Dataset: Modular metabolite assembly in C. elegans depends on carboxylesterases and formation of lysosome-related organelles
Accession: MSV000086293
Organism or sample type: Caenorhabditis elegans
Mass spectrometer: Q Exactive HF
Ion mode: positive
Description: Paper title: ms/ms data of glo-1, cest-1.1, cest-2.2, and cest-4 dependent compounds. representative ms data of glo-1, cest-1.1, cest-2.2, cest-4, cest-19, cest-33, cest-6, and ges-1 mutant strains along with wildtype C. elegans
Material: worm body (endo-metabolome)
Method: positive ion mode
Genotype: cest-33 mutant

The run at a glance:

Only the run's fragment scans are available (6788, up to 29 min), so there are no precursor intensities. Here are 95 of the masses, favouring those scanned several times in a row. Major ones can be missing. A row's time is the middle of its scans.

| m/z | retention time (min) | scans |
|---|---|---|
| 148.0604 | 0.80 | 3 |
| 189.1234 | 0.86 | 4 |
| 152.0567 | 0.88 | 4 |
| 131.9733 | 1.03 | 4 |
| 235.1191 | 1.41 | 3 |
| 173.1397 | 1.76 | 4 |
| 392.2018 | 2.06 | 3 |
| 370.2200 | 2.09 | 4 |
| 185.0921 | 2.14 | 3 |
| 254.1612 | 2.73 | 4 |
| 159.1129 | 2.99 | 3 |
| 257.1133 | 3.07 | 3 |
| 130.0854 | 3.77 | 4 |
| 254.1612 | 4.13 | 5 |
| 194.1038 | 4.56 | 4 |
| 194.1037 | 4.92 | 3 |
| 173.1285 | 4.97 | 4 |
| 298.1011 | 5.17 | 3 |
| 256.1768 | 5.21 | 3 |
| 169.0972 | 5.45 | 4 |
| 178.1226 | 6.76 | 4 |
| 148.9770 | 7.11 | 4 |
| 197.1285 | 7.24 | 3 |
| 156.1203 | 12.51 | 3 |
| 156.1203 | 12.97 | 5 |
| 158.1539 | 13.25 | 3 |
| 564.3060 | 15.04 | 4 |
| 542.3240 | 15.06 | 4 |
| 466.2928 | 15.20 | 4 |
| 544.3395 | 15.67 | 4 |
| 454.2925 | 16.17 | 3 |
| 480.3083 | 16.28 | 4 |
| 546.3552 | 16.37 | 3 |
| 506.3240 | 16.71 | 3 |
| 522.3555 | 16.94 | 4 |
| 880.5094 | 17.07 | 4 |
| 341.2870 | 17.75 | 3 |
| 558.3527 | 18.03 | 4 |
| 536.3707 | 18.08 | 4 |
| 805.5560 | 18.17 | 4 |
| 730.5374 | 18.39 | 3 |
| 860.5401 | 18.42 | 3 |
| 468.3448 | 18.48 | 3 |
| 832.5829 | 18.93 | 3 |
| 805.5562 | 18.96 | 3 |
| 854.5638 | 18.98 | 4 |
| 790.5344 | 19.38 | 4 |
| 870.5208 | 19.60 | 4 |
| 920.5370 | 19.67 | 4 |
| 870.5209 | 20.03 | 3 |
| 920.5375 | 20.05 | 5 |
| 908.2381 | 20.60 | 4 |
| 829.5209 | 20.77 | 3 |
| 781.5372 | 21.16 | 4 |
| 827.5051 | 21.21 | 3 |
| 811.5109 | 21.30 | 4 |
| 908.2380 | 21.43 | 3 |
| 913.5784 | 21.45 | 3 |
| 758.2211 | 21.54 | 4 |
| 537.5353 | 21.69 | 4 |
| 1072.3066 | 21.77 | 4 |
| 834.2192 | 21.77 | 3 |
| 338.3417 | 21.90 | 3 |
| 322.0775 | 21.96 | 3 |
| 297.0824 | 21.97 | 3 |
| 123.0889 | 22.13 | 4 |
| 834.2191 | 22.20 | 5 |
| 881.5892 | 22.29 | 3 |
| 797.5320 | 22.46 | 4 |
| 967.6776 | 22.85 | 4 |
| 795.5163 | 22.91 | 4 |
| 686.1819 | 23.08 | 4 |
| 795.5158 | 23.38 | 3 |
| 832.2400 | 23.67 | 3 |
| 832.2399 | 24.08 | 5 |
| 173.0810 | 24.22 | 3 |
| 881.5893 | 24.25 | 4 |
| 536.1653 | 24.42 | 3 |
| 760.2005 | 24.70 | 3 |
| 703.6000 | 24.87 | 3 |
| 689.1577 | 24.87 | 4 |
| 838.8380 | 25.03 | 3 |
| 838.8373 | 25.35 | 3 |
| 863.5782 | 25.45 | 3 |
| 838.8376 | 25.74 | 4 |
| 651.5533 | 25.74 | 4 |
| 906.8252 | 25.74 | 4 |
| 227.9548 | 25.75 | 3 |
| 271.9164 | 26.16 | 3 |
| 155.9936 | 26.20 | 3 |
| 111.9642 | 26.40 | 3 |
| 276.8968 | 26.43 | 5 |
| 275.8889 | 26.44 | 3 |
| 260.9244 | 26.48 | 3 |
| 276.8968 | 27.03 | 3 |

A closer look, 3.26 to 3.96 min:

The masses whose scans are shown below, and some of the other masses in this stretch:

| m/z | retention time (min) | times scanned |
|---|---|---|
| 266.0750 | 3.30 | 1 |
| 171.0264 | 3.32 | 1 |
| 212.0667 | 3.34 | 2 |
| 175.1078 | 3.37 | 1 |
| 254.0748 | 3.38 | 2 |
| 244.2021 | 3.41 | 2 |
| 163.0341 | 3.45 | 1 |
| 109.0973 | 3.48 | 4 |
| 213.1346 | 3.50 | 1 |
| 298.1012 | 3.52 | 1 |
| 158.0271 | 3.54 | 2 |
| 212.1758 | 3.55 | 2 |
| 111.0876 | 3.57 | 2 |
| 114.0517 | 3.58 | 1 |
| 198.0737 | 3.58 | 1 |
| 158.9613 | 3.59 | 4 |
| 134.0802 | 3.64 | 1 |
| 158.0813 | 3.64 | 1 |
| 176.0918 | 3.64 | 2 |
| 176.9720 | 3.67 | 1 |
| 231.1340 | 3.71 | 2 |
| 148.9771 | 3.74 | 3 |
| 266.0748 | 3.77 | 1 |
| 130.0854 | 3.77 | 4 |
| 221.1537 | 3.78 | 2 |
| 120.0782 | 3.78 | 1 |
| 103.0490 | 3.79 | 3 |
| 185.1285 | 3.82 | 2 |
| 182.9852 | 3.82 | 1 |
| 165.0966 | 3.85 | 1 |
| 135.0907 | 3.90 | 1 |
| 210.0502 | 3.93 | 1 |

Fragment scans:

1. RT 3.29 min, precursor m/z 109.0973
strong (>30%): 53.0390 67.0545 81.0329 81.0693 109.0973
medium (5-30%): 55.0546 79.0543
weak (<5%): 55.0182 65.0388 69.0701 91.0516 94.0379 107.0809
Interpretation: Not annotated.

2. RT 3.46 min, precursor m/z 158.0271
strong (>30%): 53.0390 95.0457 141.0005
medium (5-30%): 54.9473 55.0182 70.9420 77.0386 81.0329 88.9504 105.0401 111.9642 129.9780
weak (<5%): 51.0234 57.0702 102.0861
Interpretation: Ion formula C6H8NO2S+; adduct and structure open. Estimated probability 1.00. Likely class: Benzene and substituted derivatives.
Peaks:
- 53.0390 C4H5+
- 55.0182 C3H3O+
- 77.0386 C6H5+ (H3NO2S lost)
- 81.0329 C5H5O+ (CH3NOS lost)
- 141.0005 C6H5O2S+ (NH3 lost)

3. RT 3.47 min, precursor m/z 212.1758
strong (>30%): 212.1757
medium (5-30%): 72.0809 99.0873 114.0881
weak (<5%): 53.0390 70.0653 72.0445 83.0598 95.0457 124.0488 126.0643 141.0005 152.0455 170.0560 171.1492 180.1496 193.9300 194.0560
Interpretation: Ion formula probably C11H22N3O+. This ion alone may not settle the call.

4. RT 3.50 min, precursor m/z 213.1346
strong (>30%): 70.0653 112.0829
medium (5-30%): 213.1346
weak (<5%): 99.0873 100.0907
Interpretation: Ion C9H17N4O2+, likely [M+H]+ of C9H16N4O2; structure open. Estimated probability 0.71.
Peaks:
- 70.0653 C4H8N+
- 213.1346 C9H17N4O2+ (precursor)

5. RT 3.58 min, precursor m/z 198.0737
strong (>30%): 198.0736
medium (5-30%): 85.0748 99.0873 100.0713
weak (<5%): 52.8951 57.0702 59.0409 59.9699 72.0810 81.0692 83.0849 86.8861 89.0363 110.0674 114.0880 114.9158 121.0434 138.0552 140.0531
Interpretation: Ion formula probably C7H13NNaO4+. This ion alone may not settle the call.

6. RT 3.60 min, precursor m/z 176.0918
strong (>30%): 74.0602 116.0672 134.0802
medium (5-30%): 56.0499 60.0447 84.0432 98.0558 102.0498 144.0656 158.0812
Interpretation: Ion C7H14NO4+, likely [M+H]+ of C7H13NO4; structure open. Estimated probability 0.99.
Peaks:
- 56.0499 C3H6N+
- 60.0447 C2H6NO+
- 74.0602 C3H8NO+
- 84.0432 C4H6NO+ (C3H8O3 lost)
- 134.0802 C5H12NO3+ (C2H2O lost)

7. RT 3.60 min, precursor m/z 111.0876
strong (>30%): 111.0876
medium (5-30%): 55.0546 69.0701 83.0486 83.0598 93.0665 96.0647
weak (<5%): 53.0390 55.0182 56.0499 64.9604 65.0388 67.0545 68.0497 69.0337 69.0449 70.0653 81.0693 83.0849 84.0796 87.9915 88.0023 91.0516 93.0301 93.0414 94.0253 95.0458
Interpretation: No annotation.

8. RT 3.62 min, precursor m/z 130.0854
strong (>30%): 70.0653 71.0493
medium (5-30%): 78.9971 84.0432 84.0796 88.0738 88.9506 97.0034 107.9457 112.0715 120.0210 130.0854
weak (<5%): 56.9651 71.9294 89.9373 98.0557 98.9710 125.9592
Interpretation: Ion formula C6H12NO2+; adduct and structure open. Estimated probability 0.91.
Possible structures for C6H11NO2 [M+H]+ (probability):
- 4-Acetamidobutanal, CC(=O)NCCCC=O, p=10%
- 1-(2-hydroxypyrrolidin-1-yl)ethanone, CC(=O)N1CCCC1O, p=6%
- (2,4-dimethyl-5H-1,3-oxazol-4-yl)methanol, CC1=NC(C)(CO)CO1, p=5%
- something else, p=79%
Peaks:
- 70.0653 C4H8N+ (C2H4O2 lost)
- 71.0493 C4H7O+ (C2H5NO lost)
- 84.0432 C4H6NO+ (C2H6O lost)
- 84.0796 C5H10N+ (CH2O2 lost)
- 130.0854 C6H12NO2+ (precursor)

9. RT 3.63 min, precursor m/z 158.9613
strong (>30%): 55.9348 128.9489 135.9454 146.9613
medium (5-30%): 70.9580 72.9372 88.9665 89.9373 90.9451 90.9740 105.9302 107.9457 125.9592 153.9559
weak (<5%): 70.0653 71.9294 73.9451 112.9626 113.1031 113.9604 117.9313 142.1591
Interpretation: Reads as salt cluster ion. Estimated probability 0.80.

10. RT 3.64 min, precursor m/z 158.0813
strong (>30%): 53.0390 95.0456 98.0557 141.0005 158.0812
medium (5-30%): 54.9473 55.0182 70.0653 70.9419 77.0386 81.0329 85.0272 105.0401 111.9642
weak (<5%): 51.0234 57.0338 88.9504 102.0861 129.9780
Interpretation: Ion formula C7H12NO3+; adduct and structure open. A better scan would help confirm this. Much of the strong signal is not assigned to this ion.

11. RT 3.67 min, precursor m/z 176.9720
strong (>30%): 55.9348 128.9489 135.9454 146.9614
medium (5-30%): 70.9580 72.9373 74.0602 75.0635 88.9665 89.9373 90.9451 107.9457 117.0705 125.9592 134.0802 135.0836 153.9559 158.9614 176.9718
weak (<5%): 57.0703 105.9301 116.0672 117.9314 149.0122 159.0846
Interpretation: Reads as inorganic or metal-containing ion. Estimated probability 0.80.

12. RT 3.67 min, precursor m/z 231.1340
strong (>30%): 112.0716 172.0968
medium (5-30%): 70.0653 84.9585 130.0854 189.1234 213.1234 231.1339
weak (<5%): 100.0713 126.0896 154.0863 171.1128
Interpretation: Ion formula C10H19N2O4+; adduct and structure open. A better scan would help confirm this.

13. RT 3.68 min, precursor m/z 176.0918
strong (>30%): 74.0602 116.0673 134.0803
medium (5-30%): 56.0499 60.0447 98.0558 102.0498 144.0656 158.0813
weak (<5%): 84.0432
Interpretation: Ion C7H14NO4+, likely [M+H]+ of C7H13NO4; structure open. Estimated probability 0.99.
Peaks:
- 56.0499 C3H6N+
- 60.0447 C2H6NO+
- 74.0602 C3H8NO+
- 84.0432 C4H6NO+ (C3H8O3 lost)
- 134.0803 C5H12NO3+ (C2H2O lost)

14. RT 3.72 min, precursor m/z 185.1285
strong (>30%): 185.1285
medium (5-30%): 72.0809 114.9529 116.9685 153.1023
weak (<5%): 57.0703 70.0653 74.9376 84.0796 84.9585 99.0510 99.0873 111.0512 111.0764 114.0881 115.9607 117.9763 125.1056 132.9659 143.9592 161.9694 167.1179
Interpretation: Ion formula probably C9H17N2O2+.

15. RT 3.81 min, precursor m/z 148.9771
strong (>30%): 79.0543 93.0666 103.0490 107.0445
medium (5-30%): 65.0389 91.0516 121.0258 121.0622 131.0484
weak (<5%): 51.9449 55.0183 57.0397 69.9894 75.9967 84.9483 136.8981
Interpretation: Likely iron adduct ion: FeC2H7NO3+. A better scan would help confirm this. Estimated probability 0.95.

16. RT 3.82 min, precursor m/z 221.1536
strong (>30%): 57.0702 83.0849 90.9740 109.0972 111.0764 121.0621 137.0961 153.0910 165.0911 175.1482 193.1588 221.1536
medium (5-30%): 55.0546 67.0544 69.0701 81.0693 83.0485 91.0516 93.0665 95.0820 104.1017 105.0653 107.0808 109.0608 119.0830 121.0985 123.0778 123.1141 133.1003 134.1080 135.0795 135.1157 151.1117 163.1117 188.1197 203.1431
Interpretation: Ion formula probably C14H21O2+. A better scan would help confirm this.

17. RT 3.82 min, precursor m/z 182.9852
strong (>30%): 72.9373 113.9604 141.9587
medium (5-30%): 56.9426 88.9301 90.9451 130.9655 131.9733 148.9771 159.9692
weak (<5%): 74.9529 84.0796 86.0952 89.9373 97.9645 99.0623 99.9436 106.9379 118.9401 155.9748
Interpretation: Reads as inorganic or metal-containing ion. Estimated probability 0.80.

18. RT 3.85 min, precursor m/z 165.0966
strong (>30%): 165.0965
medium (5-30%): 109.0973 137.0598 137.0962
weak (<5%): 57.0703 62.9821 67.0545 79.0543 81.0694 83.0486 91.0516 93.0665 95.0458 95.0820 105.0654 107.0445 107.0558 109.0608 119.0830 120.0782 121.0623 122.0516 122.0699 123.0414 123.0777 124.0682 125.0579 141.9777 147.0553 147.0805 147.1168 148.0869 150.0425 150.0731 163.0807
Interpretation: Fragments with one fitting formula: 105.0654 C3H9N2O2+.

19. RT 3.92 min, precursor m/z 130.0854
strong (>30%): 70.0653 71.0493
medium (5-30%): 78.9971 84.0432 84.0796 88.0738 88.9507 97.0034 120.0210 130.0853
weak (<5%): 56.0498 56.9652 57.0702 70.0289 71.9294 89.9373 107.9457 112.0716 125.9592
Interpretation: Ion formula C6H12NO2+; adduct and structure open. Estimated probability 0.91.
Possible structures for C6H11NO2 [M+H]+ (probability):
- 4-Acetamidobutanal, CC(=O)NCCCC=O, p=10%
- 1-(2-hydroxypyrrolidin-1-yl)ethanone, CC(=O)N1CCCC1O, p=6%
- (2,4-dimethyl-5H-1,3-oxazol-4-yl)methanol, CC1=NC(C)(CO)CO1, p=5%
- something else, p=79%
Peaks:
- 70.0289 C3H4NO+ (C3H8O lost)
- 70.0653 C4H8N+ (C2H4O2 lost)
- 71.0493 C4H7O+ (C2H5NO lost)
- 84.0432 C4H6NO+ (C2H6O lost)
- 84.0796 C5H10N+ (CH2O2 lost)
- 130.0853 C6H12NO2+ (precursor)

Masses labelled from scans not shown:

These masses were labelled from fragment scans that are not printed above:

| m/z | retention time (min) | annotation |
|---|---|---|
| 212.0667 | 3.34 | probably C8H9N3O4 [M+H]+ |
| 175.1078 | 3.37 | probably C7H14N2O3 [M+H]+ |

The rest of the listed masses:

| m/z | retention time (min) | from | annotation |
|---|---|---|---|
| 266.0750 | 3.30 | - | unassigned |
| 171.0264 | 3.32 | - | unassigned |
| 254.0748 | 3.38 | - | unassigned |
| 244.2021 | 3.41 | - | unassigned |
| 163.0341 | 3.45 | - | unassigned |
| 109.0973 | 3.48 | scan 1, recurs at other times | unassigned (perhaps background, or a peak's tail) |
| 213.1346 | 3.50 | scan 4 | probably C9H16N4O2 [M+H]+ |
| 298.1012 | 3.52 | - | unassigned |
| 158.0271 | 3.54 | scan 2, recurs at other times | C6H8NO2S+ (perhaps background, or a peak's tail) |
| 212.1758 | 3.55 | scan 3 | tentatively C11H22N3O+ |
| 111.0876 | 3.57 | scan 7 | unassigned |
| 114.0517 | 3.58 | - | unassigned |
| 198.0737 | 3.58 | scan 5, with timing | probably [M+Na]+ of the molecule that gives 176.0918 (C7H13NO4) |
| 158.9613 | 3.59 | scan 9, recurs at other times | probably a salt cluster ion (perhaps background, or a peak's tail) |
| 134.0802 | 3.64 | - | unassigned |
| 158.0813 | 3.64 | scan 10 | probably C7H12NO3+ (the spectrum may be mixed) |
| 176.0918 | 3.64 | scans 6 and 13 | probably C7H13NO4 [M+H]+ |
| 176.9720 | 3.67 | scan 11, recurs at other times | probably an inorganic or metal-containing ion (perhaps background, or a peak's tail) |
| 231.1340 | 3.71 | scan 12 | probably C10H19N2O4+ |
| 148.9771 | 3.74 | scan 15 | probably an iron adduct ion |
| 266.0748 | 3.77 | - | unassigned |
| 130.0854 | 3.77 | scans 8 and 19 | C6H12NO2+ |
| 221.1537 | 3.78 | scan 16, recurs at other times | tentatively C14H21O2+ (perhaps background, or a peak's tail) |
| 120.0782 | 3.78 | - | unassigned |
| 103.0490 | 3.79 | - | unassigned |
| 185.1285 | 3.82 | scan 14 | tentatively C9H17N2O2+ |
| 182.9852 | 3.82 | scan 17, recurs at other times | probably an inorganic or metal-containing ion (perhaps background, or a peak's tail) |
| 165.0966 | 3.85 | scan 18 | unassigned |
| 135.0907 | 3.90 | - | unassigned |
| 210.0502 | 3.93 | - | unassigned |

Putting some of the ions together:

- At 3.64 min, 2 masses probably come from one molecule, C7H13NO4: 176.0918 [M+H]+ and 198.0737 [M+Na]+.